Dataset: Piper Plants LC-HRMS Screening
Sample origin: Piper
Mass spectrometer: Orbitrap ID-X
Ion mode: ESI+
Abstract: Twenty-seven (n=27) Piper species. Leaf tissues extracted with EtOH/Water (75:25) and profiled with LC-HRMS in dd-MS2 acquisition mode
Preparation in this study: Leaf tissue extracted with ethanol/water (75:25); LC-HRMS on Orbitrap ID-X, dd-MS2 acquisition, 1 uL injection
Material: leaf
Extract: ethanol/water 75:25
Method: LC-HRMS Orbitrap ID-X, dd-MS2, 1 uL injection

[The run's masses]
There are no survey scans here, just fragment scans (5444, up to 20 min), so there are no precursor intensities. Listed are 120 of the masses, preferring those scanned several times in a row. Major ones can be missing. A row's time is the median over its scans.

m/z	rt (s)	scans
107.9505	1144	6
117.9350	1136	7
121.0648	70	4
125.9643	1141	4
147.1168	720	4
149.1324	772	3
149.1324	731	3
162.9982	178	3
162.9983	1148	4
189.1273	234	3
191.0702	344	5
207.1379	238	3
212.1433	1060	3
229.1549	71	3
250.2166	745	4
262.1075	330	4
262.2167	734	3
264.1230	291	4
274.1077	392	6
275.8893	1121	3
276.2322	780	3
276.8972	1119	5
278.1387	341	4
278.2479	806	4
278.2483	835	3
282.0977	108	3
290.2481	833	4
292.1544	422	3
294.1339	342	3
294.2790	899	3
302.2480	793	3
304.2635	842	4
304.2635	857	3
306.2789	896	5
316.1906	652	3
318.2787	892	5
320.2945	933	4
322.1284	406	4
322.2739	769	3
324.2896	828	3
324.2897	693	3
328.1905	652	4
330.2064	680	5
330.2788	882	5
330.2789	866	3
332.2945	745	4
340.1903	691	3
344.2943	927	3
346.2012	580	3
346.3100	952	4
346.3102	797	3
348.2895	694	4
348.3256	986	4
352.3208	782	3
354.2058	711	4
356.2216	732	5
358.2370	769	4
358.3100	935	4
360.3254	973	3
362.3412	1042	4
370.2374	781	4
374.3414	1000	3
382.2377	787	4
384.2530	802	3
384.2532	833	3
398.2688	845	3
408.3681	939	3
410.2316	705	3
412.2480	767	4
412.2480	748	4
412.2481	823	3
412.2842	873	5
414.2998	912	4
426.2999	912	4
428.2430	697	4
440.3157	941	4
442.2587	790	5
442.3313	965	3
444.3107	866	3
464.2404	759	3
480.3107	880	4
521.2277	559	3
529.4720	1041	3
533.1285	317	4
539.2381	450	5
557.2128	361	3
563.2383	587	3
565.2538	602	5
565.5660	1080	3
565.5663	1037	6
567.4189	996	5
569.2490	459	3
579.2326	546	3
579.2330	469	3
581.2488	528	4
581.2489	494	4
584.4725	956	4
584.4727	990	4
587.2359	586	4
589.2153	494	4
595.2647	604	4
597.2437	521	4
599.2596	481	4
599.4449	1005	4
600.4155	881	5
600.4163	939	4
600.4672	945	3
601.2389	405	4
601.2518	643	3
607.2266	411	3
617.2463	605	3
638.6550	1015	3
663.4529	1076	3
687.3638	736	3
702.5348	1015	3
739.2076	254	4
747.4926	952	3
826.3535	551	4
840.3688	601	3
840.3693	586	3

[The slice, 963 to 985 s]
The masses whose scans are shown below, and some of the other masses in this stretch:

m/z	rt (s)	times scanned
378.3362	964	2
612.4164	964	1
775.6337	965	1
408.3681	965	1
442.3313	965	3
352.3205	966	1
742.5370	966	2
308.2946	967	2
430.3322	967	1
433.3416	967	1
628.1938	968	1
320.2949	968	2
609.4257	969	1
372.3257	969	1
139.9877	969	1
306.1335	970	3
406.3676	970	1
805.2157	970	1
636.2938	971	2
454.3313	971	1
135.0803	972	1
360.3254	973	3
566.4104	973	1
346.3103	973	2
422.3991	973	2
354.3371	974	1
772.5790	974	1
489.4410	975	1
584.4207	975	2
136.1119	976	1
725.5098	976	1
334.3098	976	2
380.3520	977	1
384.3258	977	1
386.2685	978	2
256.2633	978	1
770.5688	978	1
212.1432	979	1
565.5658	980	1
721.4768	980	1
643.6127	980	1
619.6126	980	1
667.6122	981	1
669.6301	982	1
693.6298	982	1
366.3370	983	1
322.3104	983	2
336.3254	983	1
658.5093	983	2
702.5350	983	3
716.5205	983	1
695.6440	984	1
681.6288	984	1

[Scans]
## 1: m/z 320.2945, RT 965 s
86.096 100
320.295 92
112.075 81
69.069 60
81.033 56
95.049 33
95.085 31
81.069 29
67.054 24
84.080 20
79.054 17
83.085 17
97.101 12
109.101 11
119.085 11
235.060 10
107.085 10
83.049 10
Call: Tentatively the lipid FA 16:2 amide of piperidine (C21H37NO, [M+H]+). (p = 0.63).
Fragment ions:
- m/z 67.054 C5H7+
- m/z 69.069 C5H9+
- m/z 79.054 C6H7+
- m/z 81.033 C5H5O+
- m/z 81.069 C6H9+
- m/z 83.049 C5H7O+
- m/z 83.085 C6H11+
- m/z 84.080 C5H10N+
- m/z 86.096 C5H12N+
- m/z 95.049 C6H7O+
- m/z 95.085 C7H11+
- m/z 97.101 C7H13+
- m/z 107.085 C8H11+
- m/z 109.101 C8H13+
- m/z 112.075 C6H10NO+
- m/z 119.085 C9H11+
- m/z 320.295 precursor

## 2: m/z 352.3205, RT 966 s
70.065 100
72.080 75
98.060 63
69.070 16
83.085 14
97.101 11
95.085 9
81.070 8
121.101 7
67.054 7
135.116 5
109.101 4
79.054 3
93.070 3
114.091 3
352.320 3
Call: The ion is C22H42NO2+. (p = 1.00).
Fragment ions:
- m/z 67.054 C5H7+
- m/z 69.070 C5H9+
- m/z 70.065 C4H8N+
- m/z 72.080 C4H10N+
- m/z 81.070 C6H9+
- m/z 83.085 C6H11+
- m/z 95.085 C7H11+
- m/z 97.101 C7H13+
- m/z 98.060 C5H8NO+
- m/z 109.101 C8H13+
- m/z 121.101 C9H13+
- m/z 135.116 C10H15+
- m/z 352.320 precursor

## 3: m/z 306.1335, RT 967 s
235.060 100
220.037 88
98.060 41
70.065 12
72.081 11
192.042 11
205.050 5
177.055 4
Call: [M+H]+ of C16H19NO5; a weak lead is COc1c(C=CC(=O)N2CCCC2)cc2c(c1OC)OCO2 or something close to it. (p = 0.51).
Fragment ions:
- m/z 70.065 C4H8N+
- m/z 72.081 C4H10N+
- m/z 98.060 C5H8NO+
- m/z 177.055 C10H9O3+
- m/z 192.042 C10H8O4+•
- m/z 205.050 C11H9O4+
- m/z 220.037 C11H8O5+•
- m/z 235.060 C12H11O5+ (C4H9N lost)
Candidates for C16H19NO5 [M+H]+, with the chance of each:
- COc1c(C=CC(=O)N2CCCC2)cc2c(c1OC)OCO2: 0.29
- COc1cc(C=CC(=O)N2CCCC2)c(OC)c2c1OCO2: 0.29
- other: 0.42

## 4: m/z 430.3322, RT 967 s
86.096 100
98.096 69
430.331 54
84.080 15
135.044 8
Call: Likely formula C27H43NO3 ([M+H]+, ion C27H44NO3+). (p = 0.99). Class: Benzodioxoles.
Fragment ions:
- m/z 84.080 C5H10N+
- m/z 86.096 C5H12N+
- m/z 98.096 C6H12N+
- m/z 135.044 C8H7O2+
- m/z 430.331 precursor
Candidates for C27H43NO3 [M+H]+, with the chance of each:
- O=C(CCCCCCCCCCCCCCc1ccc2c(c1)OCO2)N1CCCCC1 (in silico): 0.17
- other: 0.83

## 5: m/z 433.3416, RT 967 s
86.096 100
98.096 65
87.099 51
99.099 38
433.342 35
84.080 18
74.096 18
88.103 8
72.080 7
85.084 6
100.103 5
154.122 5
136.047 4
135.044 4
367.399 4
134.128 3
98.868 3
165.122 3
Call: Ion formula probably C26H45N2O3+. (p = 0.61).
Fragment ions:
- m/z 72.080 C4H10N+
- m/z 74.096 C4H12N+
- m/z 84.080 C5H10N+
- m/z 86.096 C5H12N+
- m/z 98.096 C6H12N+
- m/z 135.044 C8H7O2+
- m/z 154.122 C9H16NO+
- m/z 433.342 precursor

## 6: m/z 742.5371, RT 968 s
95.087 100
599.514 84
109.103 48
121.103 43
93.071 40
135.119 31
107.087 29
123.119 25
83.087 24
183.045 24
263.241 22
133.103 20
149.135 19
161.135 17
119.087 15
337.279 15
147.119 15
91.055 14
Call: The ion is C41H77NO8P+.

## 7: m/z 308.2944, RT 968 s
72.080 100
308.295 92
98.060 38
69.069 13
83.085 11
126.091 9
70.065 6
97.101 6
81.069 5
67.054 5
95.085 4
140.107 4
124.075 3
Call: Tentatively the lipid FA 16:1 amide of pyrrolidine (C20H37NO, [M+H]+). (p = 0.60).
Fragment ions:
- m/z 67.054 C5H7+
- m/z 69.069 C5H9+
- m/z 70.065 C4H8N+
- m/z 72.080 C4H10N+
- m/z 81.069 C6H9+
- m/z 83.085 C6H11+
- m/z 95.085 C7H11+
- m/z 97.101 C7H13+
- m/z 98.060 C5H8NO+
- m/z 126.091 C7H12NO+
- m/z 140.107 C8H14NO+
- m/z 308.295 precursor

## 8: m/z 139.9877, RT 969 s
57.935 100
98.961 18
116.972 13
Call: Reads as inorganic or metal-containing ion. (p = 0.80)

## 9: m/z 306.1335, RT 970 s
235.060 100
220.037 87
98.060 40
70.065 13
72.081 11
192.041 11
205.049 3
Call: [M+H]+ of C16H19NO5; a weak lead is COc1c(C=CC(=O)N2CCCC2)cc2c(c1OC)OCO2 or something close to it. (p = 0.51).
Fragment ions:
- m/z 70.065 C4H8N+
- m/z 72.081 C4H10N+
- m/z 98.060 C5H8NO+
- m/z 192.041 C10H8O4+•
- m/z 220.037 C11H8O5+•
- m/z 235.060 C12H11O5+ (C4H9N lost)
Candidates for C16H19NO5 [M+H]+, with the chance of each:
- COc1c(C=CC(=O)N2CCCC2)cc2c(c1OC)OCO2: 0.29
- COc1cc(C=CC(=O)N2CCCC2)c(OC)c2c1OCO2: 0.29
- other: 0.42

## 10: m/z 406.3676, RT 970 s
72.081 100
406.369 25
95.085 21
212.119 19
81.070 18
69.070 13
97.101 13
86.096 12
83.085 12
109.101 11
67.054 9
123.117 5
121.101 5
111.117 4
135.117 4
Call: Ion formula probably C26H48NO2+. (p = 0.69).
Fragment ions:
- m/z 67.054 C5H7+
- m/z 69.070 C5H9+
- m/z 72.081 C4H10N+
- m/z 81.070 C6H9+
- m/z 83.085 C6H11+
- m/z 86.096 C5H12N+
- m/z 95.085 C7H11+
- m/z 97.101 C7H13+
- m/z 109.101 C8H13+
- m/z 111.117 C8H15+
- m/z 121.101 C9H13+
- m/z 123.117 C9H15+
- m/z 406.369 precursor

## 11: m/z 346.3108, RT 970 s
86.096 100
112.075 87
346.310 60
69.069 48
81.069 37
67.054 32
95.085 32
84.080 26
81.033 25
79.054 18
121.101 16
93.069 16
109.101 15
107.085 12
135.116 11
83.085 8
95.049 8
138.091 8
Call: Likely formula C23H39NO ([M+H]+, ion C23H40NO+). (p = 0.97). Class: Piperidines.
Fragment ions:
- m/z 67.054 C5H7+
- m/z 69.069 C5H9+
- m/z 79.054 C6H7+
- m/z 81.033 C5H5O+
- m/z 81.069 C6H9+
- m/z 83.085 C6H11+
- m/z 84.080 C5H10N+
- m/z 86.096 C5H12N+
- m/z 93.069 C7H9+
- m/z 95.049 C6H7O+
- m/z 95.085 C7H11+
- m/z 107.085 C8H11+
- m/z 109.101 C8H13+
- m/z 112.075 C6H10NO+
- m/z 121.101 C9H13+
- m/z 135.116 C10H15+
- m/z 138.091 C8H12NO+
- m/z 346.310 precursor

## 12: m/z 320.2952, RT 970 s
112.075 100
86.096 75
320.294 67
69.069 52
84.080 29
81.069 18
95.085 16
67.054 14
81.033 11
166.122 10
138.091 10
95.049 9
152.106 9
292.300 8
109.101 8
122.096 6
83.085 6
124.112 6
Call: Tentatively the lipid FA 16:2 amide of piperidine (C21H37NO, [M+H]+). (p = 0.64).
Fragment ions:
- m/z 67.054 C5H7+
- m/z 69.069 C5H9+
- m/z 81.033 C5H5O+
- m/z 81.069 C6H9+
- m/z 83.085 C6H11+
- m/z 84.080 C5H10N+
- m/z 86.096 C5H12N+
- m/z 95.049 C6H7O+
- m/z 95.085 C7H11+
- m/z 109.101 C8H13+
- m/z 112.075 C6H10NO+
- m/z 122.096 C8H12N+
- m/z 124.112 C8H14N+
- m/z 138.091 C8H12NO+
- m/z 152.106 C9H14NO+
- m/z 166.122 C10H16NO+
- m/z 292.300 C20H38N+ (CO lost)
- m/z 320.294 precursor

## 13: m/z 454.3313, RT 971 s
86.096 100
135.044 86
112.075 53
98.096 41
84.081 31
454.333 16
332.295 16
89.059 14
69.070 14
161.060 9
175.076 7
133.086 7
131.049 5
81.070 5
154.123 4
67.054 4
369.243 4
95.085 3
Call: Likely formula C29H43NO3 ([M+H]+, ion C29H44NO3+). (p = 0.98). Class: Benzodioxoles.
Fragment ions:
- m/z 69.070 C5H9+
- m/z 81.070 C6H9+
- m/z 84.081 C5H10N+
- m/z 86.096 C5H12N+
- m/z 98.096 C6H12N+
- m/z 112.075 C6H10NO+
- m/z 131.049 C9H7O+
- m/z 135.044 C8H7O2+
- m/z 161.060 C10H9O2+
- m/z 175.076 C11H11O2+
- m/z 332.295 C22H38NO+
- m/z 454.333 precursor

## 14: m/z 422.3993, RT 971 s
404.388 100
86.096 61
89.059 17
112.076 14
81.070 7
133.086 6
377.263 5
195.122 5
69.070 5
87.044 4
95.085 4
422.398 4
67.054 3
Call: Tentatively the lipid FA 22:1;O amide of piperidine (C27H51NO2, [M+H]+). (p = 0.59).
Fragment ions:
- m/z 69.070 C5H9+
- m/z 81.070 C6H9+
- m/z 86.096 C5H12N+
- m/z 112.076 C6H10NO+
- m/z 404.388 C27H50NO+ (H2O lost)
- m/z 422.398 precursor

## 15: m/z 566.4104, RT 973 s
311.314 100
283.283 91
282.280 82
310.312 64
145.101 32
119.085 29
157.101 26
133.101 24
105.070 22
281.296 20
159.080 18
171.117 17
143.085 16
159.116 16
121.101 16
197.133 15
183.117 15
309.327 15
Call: By mass alone: 159.116 C12H15+, 157.101 C12H13+, 145.101 C11H13+, 143.085 C11H11+, 133.101 C10H13+, 121.101 C9H13+, 119.085 C9H11+, 105.070 C8H9+. Formula: undetermined. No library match.

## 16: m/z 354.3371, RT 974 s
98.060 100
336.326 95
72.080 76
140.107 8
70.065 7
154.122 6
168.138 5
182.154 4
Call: Likely formula C22H43NO2 ([M+H]+, ion C22H44NO2+). (p = 0.99). Class: Pyrrolidines.
Fragment ions:
- m/z 70.065 C4H8N+
- m/z 72.080 C4H10N+
- m/z 98.060 C5H8NO+
- m/z 140.107 C8H14NO+
- m/z 154.122 C9H16NO+
- m/z 168.138 C10H18NO+
- m/z 336.326 C22H42NO+ (H2O lost)
Candidates for C22H43NO2 [M+H]+, with the chance of each:
- 12-hydroxy-1-pyrrolidin-1-yloctadecan-1-one, CCCCCCC(O)CCCCCCCCCCC(=O)N1CCCC1: 0.21
- other: 0.79

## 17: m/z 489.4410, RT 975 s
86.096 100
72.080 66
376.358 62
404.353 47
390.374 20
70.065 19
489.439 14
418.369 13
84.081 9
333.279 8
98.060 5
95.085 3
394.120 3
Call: Ranked ion formulas (unconfirmed): C31H57N2O2+ 0.87. If right, neutral C31H56N2O2, [M+H]+. If C31H57N2O2+: fragments: 376.358 C25H46NO+, 333.279 C22H37O2+, 98.060 C5H8NO+, 86.096 C5H12N+, 84.081 C5H10N+, 72.080 C4H10N+, 70.065 C4H8N+. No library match.

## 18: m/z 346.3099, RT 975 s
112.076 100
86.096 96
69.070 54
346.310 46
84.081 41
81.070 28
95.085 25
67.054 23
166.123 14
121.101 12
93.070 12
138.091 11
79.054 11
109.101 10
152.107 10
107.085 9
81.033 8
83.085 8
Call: Likely formula C23H39NO ([M+H]+, ion C23H40NO+). (p = 0.96). Class: Piperidines.
Fragment ions:
- m/z 67.054 C5H7+
- m/z 69.070 C5H9+
- m/z 79.054 C6H7+
- m/z 81.033 C5H5O+
- m/z 81.070 C6H9+
- m/z 83.085 C6H11+
- m/z 84.081 C5H10N+
- m/z 86.096 C5H12N+
- m/z 93.070 C7H9+
- m/z 95.085 C7H11+
- m/z 107.085 C8H11+
- m/z 109.101 C8H13+
- m/z 112.076 C6H10NO+
- m/z 121.101 C9H13+
- m/z 138.091 C8H12NO+
- m/z 152.107 C9H14NO+
- m/z 166.123 C10H16NO+
- m/z 346.310 precursor

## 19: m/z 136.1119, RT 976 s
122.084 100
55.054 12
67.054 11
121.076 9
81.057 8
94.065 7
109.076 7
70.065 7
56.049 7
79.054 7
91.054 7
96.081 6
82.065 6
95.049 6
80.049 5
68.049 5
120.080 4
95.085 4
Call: Ion formula probably C9H14N+. Some main peaks are unassigned, so the spectrum may be mixed.

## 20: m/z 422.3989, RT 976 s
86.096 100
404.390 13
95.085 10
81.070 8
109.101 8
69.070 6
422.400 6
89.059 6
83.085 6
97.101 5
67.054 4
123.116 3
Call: The ion is C27H52NO2+. (p = 1.00).
Fragment ions:
- m/z 69.070 C5H9+
- m/z 81.070 C6H9+
- m/z 83.085 C6H11+
- m/z 86.096 C5H12N+
- m/z 95.085 C7H11+
- m/z 97.101 C7H13+
- m/z 109.101 C8H13+
- m/z 422.400 precursor

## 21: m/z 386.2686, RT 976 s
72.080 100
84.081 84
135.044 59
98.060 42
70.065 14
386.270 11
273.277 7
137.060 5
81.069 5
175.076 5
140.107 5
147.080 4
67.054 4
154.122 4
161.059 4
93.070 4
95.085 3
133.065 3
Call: [M+H]+ of C24H35NO3; a weak lead is O=C(CCCCCCCCCCC=Cc1ccc2c(c1)OCO2)N1CCCC1 or something close to it. (p = 0.52). Class: Benzodioxoles.
Fragment ions:
- m/z 67.054 C5H7+
- m/z 70.065 C4H8N+
- m/z 72.080 C4H10N+
- m/z 81.069 C6H9+
- m/z 84.081 C5H10N+
- m/z 98.060 C5H8NO+
- m/z 135.044 C8H7O2+
- m/z 137.060 C8H9O2+
- m/z 140.107 C8H14NO+
- m/z 147.080 C10H11O+
- m/z 175.076 C11H11O2+
- m/z 386.270 precursor
Candidates for C24H35NO3 [M+H]+, with the chance of each:
- O=C(CCCCCCCCCCC=Cc1ccc2c(c1)OCO2)N1CCCC1: 0.32
- other: 0.68

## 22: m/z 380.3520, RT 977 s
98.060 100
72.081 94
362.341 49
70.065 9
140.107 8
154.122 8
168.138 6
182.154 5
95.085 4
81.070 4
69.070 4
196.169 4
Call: The ion is C24H46NO2+. (p = 1.00).
Fragment ions:
- m/z 70.065 C4H8N+
- m/z 72.081 C4H10N+
- m/z 81.070 C6H9+
- m/z 95.085 C7H11+
- m/z 98.060 C5H8NO+
- m/z 140.107 C8H14NO+
- m/z 154.122 C9H16NO+
- m/z 168.138 C10H18NO+
- m/z 182.154 C11H20NO+
- m/z 362.341 C24H44NO+ (H2O lost)

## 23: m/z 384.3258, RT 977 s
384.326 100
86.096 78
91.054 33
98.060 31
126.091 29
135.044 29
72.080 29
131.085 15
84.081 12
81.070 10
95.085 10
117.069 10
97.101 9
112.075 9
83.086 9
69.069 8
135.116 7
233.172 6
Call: Tentatively the lipid FA 22:5 amide of pyrrolidine (C26H41NO, [M+H]+). A better scan would help confirm this. (p = 0.62).
Fragment ions:
- m/z 69.069 C5H9+
- m/z 72.080 C4H10N+
- m/z 81.070 C6H9+
- m/z 83.086 C6H11+
- m/z 84.081 C5H10N+
- m/z 86.096 C5H12N+
- m/z 91.054 C7H7+
- m/z 95.085 C7H11+
- m/z 97.101 C7H13+
- m/z 98.060 C5H8NO+
- m/z 112.075 C6H10NO+
- m/z 117.069 C9H9+
- m/z 126.091 C7H12NO+
- m/z 131.085 C10H11+
- m/z 135.116 C10H15+
- m/z 384.326 precursor

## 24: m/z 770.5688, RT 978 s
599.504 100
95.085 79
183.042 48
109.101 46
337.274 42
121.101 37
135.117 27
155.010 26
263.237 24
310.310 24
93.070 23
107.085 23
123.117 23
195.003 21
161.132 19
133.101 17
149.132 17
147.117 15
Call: Ion formula probably C43H81NO8P+. (p = 0.83).
Fragment ions:
- m/z 93.070 C7H9+
- m/z 95.085 C7H11+
- m/z 107.085 C8H11+
- m/z 109.101 C8H13+
- m/z 121.101 C9H13+
- m/z 123.117 C9H15+
- m/z 133.101 C10H13+
- m/z 135.117 C10H15+
- m/z 147.117 C11H15+
- m/z 149.132 C11H17+
- m/z 155.010 C3H8O5P+
- m/z 161.132 C12H17+
- m/z 183.042 C5H12O5P+
- m/z 263.237 C18H31O+
- m/z 310.310 C20H40NO+
- m/z 337.274 C21H37O3+
- m/z 599.504 C39H67O4+

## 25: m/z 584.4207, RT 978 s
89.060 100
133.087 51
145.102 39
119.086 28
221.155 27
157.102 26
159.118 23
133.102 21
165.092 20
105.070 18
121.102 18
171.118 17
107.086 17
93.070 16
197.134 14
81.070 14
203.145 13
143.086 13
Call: By mass alone: 93.070 C7H9+, 89.060 C4H9O2+, 81.070 C6H9+. Possible markers: 89.060 (polyethylene glycol unit). Formula: undetermined. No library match.

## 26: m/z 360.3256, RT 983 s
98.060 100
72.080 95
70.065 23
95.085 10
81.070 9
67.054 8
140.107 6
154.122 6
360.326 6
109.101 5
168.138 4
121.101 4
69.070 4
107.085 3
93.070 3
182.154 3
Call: The ion is C24H42NO+. (p = 0.95). Class: Pyrrolidines.
Fragment ions:
- m/z 67.054 C5H7+
- m/z 70.065 C4H8N+
- m/z 72.080 C4H10N+
- m/z 81.070 C6H9+
- m/z 95.085 C7H11+
- m/z 98.060 C5H8NO+
- m/z 109.101 C8H13+
- m/z 121.101 C9H13+
- m/z 140.107 C8H14NO+
- m/z 154.122 C9H16NO+
- m/z 168.138 C10H18NO+
- m/z 360.326 precursor

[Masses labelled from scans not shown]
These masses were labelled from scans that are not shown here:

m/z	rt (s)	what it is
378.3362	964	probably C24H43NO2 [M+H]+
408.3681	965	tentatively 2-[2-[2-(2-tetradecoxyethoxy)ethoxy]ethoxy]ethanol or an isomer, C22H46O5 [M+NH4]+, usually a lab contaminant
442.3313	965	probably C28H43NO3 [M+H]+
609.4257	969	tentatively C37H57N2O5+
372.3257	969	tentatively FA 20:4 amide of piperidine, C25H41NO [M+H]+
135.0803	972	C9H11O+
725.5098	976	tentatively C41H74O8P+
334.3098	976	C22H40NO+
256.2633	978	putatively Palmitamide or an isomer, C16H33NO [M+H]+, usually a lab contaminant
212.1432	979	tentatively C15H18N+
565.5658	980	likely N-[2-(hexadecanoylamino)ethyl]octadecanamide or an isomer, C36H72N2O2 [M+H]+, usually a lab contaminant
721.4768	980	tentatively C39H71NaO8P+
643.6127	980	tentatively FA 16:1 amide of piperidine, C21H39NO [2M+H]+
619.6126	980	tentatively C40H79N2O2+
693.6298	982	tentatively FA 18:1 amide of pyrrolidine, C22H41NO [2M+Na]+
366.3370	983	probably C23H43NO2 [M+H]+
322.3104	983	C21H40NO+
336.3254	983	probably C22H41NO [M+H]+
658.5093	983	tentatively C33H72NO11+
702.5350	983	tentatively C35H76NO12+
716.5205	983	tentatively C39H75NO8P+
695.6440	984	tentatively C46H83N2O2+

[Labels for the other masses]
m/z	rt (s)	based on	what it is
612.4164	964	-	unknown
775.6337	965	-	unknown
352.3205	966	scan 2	C22H42NO2+
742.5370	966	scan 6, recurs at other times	probably C41H77NO8P+ (perhaps background, or a peak's tail)
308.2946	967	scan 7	tentatively FA 16:1 amide of pyrrolidine, C20H37NO [M+H]+
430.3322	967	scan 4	probably C27H43NO3 [M+H]+
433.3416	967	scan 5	tentatively C26H45N2O3+
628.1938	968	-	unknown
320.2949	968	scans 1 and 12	tentatively FA 16:2 amide of piperidine, C21H37NO [M+H]+
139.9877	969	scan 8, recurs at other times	probably an inorganic or metal-containing ion (perhaps background, or a peak's tail)
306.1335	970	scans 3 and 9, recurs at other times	tentatively COc1c(C=CC(=O)N2CCCC2)cc2c(c1OC)OCO2 or an isomer, C16H19NO5 [M+H]+ (perhaps background, or a peak's tail)
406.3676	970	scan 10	tentatively C26H48NO2+
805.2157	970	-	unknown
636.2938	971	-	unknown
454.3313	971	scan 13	probably C29H43NO3 [M+H]+
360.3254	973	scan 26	C24H42NO+
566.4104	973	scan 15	unknown
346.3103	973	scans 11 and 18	probably C23H39NO [M+H]+
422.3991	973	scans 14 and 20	tentatively FA 22:1;O amide of piperidine, C27H51NO2 [M+H]+
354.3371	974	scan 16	probably C22H43NO2 [M+H]+
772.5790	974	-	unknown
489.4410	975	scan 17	unknown
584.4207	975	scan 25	unknown
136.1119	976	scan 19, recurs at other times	tentatively C9H14N+ (the spectrum may be mixed) (perhaps background, or a peak's tail)
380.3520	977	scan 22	C24H46NO2+
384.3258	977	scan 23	tentatively FA 22:5 amide of pyrrolidine, C26H41NO [M+H]+
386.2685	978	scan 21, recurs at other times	tentatively O=C(CCCCCCCCCCC=Cc1ccc2c(c1)OCO2)N1CCCC1 or an isomer, C24H35NO3 [M+H]+ (perhaps background, or a peak's tail)
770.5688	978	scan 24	tentatively C43H81NO8P+
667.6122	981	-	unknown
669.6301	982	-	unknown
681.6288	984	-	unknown